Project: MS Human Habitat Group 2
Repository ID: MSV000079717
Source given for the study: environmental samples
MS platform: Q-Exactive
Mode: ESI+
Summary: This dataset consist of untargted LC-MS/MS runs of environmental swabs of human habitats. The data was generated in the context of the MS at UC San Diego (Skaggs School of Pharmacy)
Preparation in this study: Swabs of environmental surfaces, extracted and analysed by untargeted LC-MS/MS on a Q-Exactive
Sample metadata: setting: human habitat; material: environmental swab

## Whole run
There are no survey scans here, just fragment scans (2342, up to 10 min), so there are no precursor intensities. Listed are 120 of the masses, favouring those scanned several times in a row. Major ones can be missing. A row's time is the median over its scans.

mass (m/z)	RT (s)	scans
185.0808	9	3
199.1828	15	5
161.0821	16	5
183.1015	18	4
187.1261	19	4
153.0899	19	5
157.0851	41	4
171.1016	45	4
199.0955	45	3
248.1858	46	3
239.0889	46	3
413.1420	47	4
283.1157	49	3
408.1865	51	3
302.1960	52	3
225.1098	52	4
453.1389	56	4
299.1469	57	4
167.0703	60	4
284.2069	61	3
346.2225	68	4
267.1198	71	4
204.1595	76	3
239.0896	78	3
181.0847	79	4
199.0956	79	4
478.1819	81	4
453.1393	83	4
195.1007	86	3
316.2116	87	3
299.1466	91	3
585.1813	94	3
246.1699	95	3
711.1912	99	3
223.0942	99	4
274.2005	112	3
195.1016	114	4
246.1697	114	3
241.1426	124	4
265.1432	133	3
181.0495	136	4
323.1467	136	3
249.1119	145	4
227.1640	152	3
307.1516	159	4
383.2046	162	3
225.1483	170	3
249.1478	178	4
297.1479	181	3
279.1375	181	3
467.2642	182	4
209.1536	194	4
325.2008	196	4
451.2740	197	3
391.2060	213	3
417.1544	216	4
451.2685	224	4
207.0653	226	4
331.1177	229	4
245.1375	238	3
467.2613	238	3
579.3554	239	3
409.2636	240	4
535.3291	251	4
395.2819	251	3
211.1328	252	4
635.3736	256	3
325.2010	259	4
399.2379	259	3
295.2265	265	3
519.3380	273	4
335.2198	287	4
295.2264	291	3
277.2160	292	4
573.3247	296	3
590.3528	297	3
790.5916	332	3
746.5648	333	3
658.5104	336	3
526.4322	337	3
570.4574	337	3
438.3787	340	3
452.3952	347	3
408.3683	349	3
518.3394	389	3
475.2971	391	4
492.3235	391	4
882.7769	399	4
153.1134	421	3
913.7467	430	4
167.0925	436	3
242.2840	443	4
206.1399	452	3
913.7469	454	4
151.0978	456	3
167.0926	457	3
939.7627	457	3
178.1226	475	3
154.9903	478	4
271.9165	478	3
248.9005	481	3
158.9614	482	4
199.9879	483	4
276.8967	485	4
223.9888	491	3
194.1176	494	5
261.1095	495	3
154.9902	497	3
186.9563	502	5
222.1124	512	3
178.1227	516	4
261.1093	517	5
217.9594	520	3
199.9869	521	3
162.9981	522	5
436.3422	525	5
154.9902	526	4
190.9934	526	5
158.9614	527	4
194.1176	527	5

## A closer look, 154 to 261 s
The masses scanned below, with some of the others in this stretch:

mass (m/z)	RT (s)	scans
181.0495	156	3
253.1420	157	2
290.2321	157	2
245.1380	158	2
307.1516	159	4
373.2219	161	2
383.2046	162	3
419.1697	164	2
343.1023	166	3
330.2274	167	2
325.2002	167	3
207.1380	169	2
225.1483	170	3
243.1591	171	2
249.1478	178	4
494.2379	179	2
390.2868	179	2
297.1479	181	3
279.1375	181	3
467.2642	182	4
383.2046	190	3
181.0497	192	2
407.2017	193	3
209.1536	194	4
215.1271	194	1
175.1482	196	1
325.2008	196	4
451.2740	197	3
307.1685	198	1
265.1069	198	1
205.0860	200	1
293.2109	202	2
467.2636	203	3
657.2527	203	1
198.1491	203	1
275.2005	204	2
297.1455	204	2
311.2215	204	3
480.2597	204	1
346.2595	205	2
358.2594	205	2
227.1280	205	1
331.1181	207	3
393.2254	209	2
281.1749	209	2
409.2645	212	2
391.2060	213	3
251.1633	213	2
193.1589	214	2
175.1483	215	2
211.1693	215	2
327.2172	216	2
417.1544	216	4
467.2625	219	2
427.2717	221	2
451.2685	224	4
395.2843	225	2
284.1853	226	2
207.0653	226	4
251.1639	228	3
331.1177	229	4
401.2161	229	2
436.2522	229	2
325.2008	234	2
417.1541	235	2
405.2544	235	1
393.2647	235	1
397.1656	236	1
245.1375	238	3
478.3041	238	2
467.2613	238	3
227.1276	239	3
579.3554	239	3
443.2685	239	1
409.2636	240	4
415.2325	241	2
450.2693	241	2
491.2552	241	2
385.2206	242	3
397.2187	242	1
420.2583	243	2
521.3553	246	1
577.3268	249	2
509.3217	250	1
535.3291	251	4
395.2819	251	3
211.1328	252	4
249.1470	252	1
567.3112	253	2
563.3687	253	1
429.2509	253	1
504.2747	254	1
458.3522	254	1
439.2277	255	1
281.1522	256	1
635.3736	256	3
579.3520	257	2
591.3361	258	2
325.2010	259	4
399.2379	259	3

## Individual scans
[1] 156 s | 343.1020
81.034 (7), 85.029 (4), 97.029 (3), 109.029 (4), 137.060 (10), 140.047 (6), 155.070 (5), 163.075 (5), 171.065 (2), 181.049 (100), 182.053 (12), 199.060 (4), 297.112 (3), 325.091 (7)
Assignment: Neutral losses: C6H10O5 to 181.049. Assigned product ions: 325.091 C15H17O8+, 181.049 C9H9O4+, 137.060 C8H9O2+. Tentatively COc1cc(C(=O)OCC2OC(O)C(O)C(O)C2O)cc(OC)c1O or a related isomer (C15H20O10, [M+H-H2O]+). Class: Tannins.

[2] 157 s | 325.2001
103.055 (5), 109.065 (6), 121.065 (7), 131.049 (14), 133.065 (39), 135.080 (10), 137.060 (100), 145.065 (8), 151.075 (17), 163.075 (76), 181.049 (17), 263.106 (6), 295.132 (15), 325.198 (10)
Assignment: Tentative composition C18H29O5+. A better scan would help confirm this.

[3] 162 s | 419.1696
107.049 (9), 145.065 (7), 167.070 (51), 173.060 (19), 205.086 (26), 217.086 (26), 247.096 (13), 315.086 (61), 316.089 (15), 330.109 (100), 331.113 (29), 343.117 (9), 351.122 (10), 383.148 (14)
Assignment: Neutral losses: 2 H2O to 383.148. Peaks explained: 383.148 C22H23O6+, 315.086 C17H15O6+, 217.086 C13H13O3+, 205.086 C12H13O3+, 173.060 C11H9O2+, 167.070 C9H11O3+. [M+H]+ of C22H26O8; probably syringaresinol, COc1cc(C2OCC3C(c4cc(OC)c(O)c(OC)c4)OCC23)cc(OC)c1O or a near isomer.
Chance of each structure for C22H26O8 [M+H]+: syringaresinol, COc1cc(C2OCC3C(c4cc(OC)c(O)c(OC)c4)OCC23)cc(OC)c1O 0.46; something else 0.54

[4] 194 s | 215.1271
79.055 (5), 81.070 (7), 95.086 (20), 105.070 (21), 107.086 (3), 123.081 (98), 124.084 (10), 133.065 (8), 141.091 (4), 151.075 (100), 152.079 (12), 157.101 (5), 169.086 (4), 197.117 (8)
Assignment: Fragments: 151.075 C9H11O2+, 133.065 C9H9O+, 105.070 C8H9+, 95.086 C7H11+. C11H19O4+; most likely C11H18O4 as [M+H]+. No structure assigned.

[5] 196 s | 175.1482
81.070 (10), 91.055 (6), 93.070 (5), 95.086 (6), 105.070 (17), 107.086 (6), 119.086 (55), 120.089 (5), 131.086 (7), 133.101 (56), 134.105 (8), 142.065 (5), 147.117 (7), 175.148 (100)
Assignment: Assigned ions: 147.117 C11H15+, 119.086 C9H11+, 105.070 C8H9+, 81.070 C6H9+. Composition C13H19+; not identified further.
Chance of each structure for C13H20O [M+H-H2O]+: 2,5,5-trimethyl-1,3,6,7-tetrahydronaphthalen-2-ol, CC1(O)CC=C2C(=CCCC2(C)C)C1 0.12; CC1=CC2=CC(O)CC(C)(C)C2CC1 (in silico) 0.03; something else 0.85

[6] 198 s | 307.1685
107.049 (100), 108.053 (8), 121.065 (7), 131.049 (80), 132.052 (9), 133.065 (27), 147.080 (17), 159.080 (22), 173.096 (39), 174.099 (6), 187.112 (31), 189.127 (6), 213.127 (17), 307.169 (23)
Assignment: Fragment formulas: 173.096 C12H13O+, 131.049 C9H7O+, 107.049 C7H7O+. Composition C21H23O2+; not identified further.

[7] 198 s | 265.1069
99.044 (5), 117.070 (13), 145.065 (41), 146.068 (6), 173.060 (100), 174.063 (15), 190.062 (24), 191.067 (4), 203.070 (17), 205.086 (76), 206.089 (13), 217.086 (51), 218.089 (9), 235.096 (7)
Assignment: Assigned ions: 205.086 C12H13O3+, 173.060 C11H9O2+. Composition C14H17O5+; not identified further.

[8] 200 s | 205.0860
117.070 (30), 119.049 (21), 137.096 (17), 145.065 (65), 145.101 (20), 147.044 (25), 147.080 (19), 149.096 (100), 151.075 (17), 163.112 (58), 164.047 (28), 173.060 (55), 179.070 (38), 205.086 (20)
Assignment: Assigned ions: 179.070 C10H11O3+, 173.060 C11H9O2+, 147.044 C9H7O2+, 145.065 C10H9O+, 119.049 C8H7O+, 117.070 C9H9+. Composition C12H13O3+; not identified further.

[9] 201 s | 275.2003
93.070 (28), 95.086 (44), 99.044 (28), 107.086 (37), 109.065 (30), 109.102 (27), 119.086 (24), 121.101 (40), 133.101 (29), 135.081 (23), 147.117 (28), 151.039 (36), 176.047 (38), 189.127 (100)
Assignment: Assigned ions: 189.127 C13H17O+, 109.065 C7H9O+, 107.086 C8H11+, 95.086 C7H11+. Composition C18H27O2+; not identified further.

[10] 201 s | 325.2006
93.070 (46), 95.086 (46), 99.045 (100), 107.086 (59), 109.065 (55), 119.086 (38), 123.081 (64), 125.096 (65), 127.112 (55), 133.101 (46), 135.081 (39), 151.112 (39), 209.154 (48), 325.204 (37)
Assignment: Fragments: 127.112 C8H15O+, 107.086 C8H11+, 99.045 C5H7O2+. Composition C18H29O5+; not identified further.

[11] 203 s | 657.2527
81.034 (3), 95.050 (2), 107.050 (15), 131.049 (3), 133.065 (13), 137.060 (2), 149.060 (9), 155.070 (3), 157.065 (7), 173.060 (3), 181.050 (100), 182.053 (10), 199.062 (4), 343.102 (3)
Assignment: Fragments: 181.050 C9H9O4+, 157.065 C11H9O+, 149.060 C9H9O2+, 133.065 C9H9O+, 131.049 C9H7O+, 107.050 C7H7O+. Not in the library, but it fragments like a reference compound (O=C(CCc1ccc(O)cc1)CC(CCc1ccc(O)cc1)OC1OC(COC(=O)C=Cc2ccc(O)cc2)C(O)C(O)C1O) offset by +34.0055 = +H2O2. So [M+H]+ of C34H40O13. Likely change: two hydroxyls across a double bond. The formula is firmer than the structure.

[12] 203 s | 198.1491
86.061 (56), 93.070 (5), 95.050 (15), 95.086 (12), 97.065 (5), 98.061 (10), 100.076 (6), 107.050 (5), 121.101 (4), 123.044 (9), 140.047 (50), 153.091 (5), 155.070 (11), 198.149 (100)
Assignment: Fragment formulas: 95.086 C7H11+, 95.050 C6H7O+, 86.061 C4H8NO+. Composition C11H20NO2+; not identified further.

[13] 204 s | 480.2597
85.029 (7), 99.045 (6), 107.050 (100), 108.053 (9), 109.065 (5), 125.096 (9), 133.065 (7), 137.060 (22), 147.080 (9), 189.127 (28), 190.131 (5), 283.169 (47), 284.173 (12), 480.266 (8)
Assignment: Assigned ions: 283.169 C19H23O2+, 189.127 C13H17O+, 107.050 C7H7O+. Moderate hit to 2-[1,7-bis(4-hydroxyphenyl)heptan-3-yloxy]-6-(hydroxymethyl)oxane-3,4,5-triol, OCC1OC(OC(CCCCc2ccc(O)cc2)CCc2ccc(O)cc2)C(O)C(O)C1O; C25H34O8 as [M+NH4]+. The formula is firmer than the structure. (Phenylpropanoids and polyketides > Diarylheptanoids)

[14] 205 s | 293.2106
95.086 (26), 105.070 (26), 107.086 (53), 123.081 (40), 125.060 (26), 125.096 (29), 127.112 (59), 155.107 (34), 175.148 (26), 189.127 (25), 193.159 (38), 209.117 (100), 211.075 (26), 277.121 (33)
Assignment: Fragment formulas: 209.117 C12H17O3+, 127.112 C8H15O+, 107.086 C8H11+. Composition C18H29O3+; not identified further.

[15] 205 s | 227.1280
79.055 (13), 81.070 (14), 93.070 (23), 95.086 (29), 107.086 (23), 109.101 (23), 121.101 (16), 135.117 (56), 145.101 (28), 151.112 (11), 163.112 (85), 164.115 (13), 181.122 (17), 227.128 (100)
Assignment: Peaks explained: 163.112 C11H15O+, 135.117 C10H15+. Composition C12H19O4+; not identified further.

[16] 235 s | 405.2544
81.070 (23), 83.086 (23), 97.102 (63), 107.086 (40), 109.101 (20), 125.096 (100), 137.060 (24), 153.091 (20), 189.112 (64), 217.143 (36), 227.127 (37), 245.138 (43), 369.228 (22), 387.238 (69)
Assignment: Low-mass fragments fit 109.101 C8H13+, 107.086 C8H11+, 97.102 C7H13+, 83.086 C6H11+, 81.070 C6H9+.

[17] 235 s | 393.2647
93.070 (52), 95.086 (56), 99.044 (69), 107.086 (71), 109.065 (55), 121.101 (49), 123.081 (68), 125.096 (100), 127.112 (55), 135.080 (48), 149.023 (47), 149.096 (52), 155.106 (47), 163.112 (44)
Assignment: Tentative composition C23H37O5+. A better scan would help confirm this.

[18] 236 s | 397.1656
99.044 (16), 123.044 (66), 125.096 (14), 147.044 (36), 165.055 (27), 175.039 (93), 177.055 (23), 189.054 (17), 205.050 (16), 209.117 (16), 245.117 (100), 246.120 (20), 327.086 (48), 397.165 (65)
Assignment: Tentative composition C23H25O6+.

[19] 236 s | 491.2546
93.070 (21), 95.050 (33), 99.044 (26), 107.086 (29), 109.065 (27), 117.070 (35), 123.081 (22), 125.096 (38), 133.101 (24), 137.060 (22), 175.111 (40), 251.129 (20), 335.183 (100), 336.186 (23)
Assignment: Low-mass fragments fit 117.070 C9H9+, 109.065 C7H9O+, 107.086 C8H11+, 99.044 C5H7O2+, 95.050 C6H7O+.

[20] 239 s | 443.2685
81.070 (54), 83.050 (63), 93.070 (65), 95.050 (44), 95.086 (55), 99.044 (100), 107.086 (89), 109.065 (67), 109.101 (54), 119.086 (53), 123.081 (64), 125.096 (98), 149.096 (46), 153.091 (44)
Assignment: Low-mass fragments fit 109.065 C7H9O+, 107.086 C8H11+, 99.044 C5H7O2+, 93.070 C7H9+, 83.050 C5H7O+. Formula candidates: C29H35N2O2+, score 0.46.

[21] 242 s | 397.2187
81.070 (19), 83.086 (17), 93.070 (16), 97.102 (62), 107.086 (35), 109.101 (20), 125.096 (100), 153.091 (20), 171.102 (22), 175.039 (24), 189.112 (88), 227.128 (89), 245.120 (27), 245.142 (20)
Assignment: Low-mass fragments fit 171.102 C9H15O3+, 109.101 C8H13+, 107.086 C8H11+, 97.102 C7H13+, 81.070 C6H9+. Formula candidates: C19H34NaO7+, score 0.10.

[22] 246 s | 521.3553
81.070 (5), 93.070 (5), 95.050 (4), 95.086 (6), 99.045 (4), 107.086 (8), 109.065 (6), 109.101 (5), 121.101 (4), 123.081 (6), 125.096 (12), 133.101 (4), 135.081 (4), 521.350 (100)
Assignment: Low-mass fragments fit 109.065 C7H9O+, 107.086 C8H11+, 95.086 C7H11+, 93.070 C7H9+, 81.070 C6H9+.

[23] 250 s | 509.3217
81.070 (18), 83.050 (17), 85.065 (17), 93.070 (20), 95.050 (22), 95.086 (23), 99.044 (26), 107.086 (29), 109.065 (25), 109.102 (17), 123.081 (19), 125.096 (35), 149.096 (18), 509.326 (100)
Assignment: Low-mass fragments fit 109.065 C7H9O+, 107.086 C8H11+, 99.044 C5H7O2+, 95.086 C7H11+, 95.050 C6H7O+.

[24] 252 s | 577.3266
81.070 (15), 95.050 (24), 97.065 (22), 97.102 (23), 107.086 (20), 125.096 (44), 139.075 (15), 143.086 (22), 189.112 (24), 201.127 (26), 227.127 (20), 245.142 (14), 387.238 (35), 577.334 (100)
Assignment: Low-mass fragments fit 143.086 C11H11+, 107.086 C8H11+, 97.102 C7H13+, 97.065 C6H9O+, 95.050 C6H7O+.

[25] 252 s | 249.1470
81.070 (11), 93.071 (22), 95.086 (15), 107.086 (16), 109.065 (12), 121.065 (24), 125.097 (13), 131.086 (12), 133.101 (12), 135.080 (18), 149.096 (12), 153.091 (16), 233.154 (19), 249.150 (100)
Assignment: Low-mass fragments fit 131.086 C10H11+, 121.065 C8H9O+, 109.065 C7H9O+, 107.086 C8H11+, 95.086 C7H11+.

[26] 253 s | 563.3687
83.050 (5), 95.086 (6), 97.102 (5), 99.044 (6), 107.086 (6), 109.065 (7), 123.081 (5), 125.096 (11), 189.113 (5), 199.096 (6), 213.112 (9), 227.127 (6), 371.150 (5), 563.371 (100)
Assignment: Low-mass fragments fit 109.065 C7H9O+, 107.086 C8H11+, 99.044 C5H7O2+, 95.086 C7H11+, 83.050 C5H7O+. Formula candidates: C31H51N2O7+, score 0.43.

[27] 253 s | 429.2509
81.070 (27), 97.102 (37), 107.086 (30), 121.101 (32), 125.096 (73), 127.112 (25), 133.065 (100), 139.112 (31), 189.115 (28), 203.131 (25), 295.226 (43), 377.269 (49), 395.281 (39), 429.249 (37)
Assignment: Low-mass fragments fit 139.112 C9H15O+, 127.112 C8H15O+, 107.086 C8H11+, 97.102 C7H13+, 81.070 C6H9+.

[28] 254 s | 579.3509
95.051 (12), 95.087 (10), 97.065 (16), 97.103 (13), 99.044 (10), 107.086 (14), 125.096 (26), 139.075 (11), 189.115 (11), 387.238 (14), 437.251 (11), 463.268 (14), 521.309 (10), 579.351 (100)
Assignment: Tentative composition C30H52NaO9+. Another ion of the same compound would help confirm this.

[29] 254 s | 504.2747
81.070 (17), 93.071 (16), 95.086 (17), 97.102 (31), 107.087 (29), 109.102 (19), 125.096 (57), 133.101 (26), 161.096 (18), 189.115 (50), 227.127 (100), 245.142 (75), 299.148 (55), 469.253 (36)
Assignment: Low-mass fragments fit 109.102 C8H13+, 97.102 C7H13+, 95.086 C7H11+, 81.070 C6H9+.

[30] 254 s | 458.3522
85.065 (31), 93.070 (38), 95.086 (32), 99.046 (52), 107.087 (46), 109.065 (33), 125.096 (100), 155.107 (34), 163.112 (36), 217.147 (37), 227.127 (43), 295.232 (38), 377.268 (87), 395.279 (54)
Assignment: Low-mass fragments fit 163.112 C11H15O+, 155.107 C9H15O2+, 109.065 C7H9O+, 95.086 C7H11+, 93.070 C7H9+.

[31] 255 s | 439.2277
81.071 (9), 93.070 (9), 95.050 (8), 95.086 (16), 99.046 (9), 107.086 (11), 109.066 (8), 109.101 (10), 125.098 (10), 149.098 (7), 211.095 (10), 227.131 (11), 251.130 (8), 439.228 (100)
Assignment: Low-mass fragments fit 109.101 C8H13+, 107.086 C8H11+, 95.086 C7H11+, 93.070 C7H9+, 81.071 C6H9+.

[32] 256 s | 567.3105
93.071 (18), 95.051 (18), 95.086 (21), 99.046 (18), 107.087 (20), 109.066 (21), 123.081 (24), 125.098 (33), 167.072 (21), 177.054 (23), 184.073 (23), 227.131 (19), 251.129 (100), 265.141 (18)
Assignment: Low-mass fragments fit 95.086 C7H11+.

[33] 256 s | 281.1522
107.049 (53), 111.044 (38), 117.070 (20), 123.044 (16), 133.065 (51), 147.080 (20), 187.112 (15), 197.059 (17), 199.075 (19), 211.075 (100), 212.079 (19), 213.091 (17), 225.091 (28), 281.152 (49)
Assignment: Neutral losses: C4H8 to 225.091. Assigned product ions: 211.075 C14H11O2+, 133.065 C9H9O+, 111.044 C6H7O2+, 107.049 C7H7O+. C19H21O2+; most likely C19H20O2 as [M+H]+. No structure assigned.
Chance of each structure for C19H20O2 [M+H]+: Oc1ccc2cc1Oc1ccc(cc1)CCCC=CCC2 0.46; something else 0.54

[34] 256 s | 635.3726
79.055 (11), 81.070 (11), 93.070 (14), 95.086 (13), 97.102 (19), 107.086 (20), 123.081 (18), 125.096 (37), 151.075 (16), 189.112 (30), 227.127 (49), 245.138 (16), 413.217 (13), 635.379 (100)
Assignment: Low-mass fragments fit 107.086 C8H11+, 97.102 C7H13+, 95.086 C7H11+, 93.070 C7H9+, 79.055 C6H7+. Formula candidates: C42H51O5+, score 0.39.

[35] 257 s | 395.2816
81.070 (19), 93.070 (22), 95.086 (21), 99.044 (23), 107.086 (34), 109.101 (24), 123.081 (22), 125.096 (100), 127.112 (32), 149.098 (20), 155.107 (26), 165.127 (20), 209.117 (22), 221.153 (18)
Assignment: Low-mass fragments fit 155.107 C9H15O2+, 127.112 C8H15O+, 109.101 C8H13+, 107.086 C8H11+, 99.044 C5H7O2+. Formula candidates: C20H43O5S+, score 0.12; C22H40N2O2P+, score 0.10.

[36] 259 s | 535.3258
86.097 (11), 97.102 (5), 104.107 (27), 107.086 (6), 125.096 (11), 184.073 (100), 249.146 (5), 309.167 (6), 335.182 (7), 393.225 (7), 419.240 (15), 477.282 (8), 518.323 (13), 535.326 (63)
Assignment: Low-mass fragments fit 107.086 C8H11+, 104.107 C5H14NO+, 97.102 C7H13+, 86.097 C5H12N+. Possible markers: 104.107 (choline).

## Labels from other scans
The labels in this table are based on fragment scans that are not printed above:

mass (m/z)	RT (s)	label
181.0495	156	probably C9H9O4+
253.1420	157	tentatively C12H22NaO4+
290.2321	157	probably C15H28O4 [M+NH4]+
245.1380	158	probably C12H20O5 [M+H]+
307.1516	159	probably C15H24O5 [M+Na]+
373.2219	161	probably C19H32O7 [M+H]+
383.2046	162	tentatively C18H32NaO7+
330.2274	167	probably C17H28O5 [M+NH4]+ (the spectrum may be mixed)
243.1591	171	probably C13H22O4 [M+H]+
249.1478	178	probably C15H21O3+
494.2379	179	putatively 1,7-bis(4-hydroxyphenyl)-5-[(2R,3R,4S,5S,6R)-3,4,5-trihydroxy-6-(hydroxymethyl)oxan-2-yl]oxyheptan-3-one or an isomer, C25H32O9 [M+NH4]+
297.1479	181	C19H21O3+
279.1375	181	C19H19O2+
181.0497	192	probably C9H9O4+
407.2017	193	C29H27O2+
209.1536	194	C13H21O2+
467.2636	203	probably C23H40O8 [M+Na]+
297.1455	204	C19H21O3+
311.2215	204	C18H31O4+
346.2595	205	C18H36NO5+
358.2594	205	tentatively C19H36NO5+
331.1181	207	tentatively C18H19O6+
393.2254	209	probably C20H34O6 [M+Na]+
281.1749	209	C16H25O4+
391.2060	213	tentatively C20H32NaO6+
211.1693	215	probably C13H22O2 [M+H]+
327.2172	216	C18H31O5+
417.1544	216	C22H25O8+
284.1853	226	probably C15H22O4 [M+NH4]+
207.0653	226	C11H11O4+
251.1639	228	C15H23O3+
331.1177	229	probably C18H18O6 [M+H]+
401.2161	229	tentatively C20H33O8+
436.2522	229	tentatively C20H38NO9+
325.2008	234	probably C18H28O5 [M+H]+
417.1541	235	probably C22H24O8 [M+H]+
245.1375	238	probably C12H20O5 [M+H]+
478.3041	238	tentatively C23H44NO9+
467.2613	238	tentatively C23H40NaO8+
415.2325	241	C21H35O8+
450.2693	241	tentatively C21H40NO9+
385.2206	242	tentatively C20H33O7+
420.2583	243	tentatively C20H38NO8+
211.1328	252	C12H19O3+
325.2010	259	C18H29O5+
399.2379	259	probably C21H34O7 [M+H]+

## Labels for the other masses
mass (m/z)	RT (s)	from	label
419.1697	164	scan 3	likely syringaresinol or an isomer, C22H26O8 [M+H]+
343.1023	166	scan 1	tentatively COc1cc(C(=O)OCC2OC(O)C(O)C(O)C2O)cc(OC)c1O or an isomer, C15H20O10 [M+H-H2O]+
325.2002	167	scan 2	tentatively C18H29O5+
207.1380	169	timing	probably [M+H-2H2O]+ of the molecule that gives 243.1591 (C13H22O4)
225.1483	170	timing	probably [M+H-H2O]+ of the molecule that gives 243.1591 (C13H22O4)
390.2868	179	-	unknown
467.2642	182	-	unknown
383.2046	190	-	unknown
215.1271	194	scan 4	probably C11H18O4 [M+H]+
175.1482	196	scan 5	C13H19+
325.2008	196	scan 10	C18H29O5+
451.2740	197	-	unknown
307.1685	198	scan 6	C21H23O2+
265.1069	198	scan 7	C14H17O5+
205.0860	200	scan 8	C12H13O3+
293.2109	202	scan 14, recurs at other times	C18H29O3+ (perhaps background, or a peak's tail)
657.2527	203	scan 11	probably C34H40O13 [M+H]+
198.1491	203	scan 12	C11H20NO2+
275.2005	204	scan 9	C18H27O2+
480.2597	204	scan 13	tentatively 2-[1,7-bis(4-hydroxyphenyl)heptan-3-yloxy]-6-(hydroxymethyl)oxane-3,4,5-triol or an isomer, C25H34O8 [M+NH4]+
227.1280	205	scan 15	C12H19O4+
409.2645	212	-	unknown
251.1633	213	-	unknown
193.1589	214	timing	probably [M+H-H2O]+ of the molecule that gives 211.1693 (C13H22O2)
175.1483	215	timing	probably [M+H-2H2O]+ of the molecule that gives 211.1693 (C13H22O2)
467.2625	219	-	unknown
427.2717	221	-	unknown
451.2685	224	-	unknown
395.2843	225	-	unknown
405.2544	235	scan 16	unknown
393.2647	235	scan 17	tentatively C23H37O5+
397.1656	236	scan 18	tentatively C23H25O6+
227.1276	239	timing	probably [M+H-H2O]+ of the molecule that gives 245.1375 (C12H20O5)
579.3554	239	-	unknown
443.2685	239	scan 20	unknown
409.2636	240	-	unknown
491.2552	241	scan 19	unknown
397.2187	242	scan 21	unknown
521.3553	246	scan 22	unknown
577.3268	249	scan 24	unknown
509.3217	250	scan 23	unknown
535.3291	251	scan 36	unknown
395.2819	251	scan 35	unknown
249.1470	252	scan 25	unknown
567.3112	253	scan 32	unknown
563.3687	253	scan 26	unknown
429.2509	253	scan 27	unknown
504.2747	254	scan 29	unknown
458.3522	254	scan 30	unknown
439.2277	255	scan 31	unknown
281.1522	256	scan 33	probably C19H20O2 [M+H]+
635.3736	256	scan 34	unknown
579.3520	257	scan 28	tentatively C30H52NaO9+
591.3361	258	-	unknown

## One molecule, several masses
- At 171 s, 3 masses probably come from one molecule, C13H22O4: 243.1591 [M+H]+, 225.1483 [M+H-H2O]+ and 207.1380 [M+H-2H2O]+.
- At 215 s, 3 masses probably come from one molecule, C13H22O2: 211.1693 [M+H]+, 193.1589 [M+H-H2O]+ and 175.1483 [M+H-2H2O]+.
- At 238 s, 2 masses probably come from one molecule, C12H20O5: 245.1375 [M+H]+ and 227.1276 [M+H-H2O]+.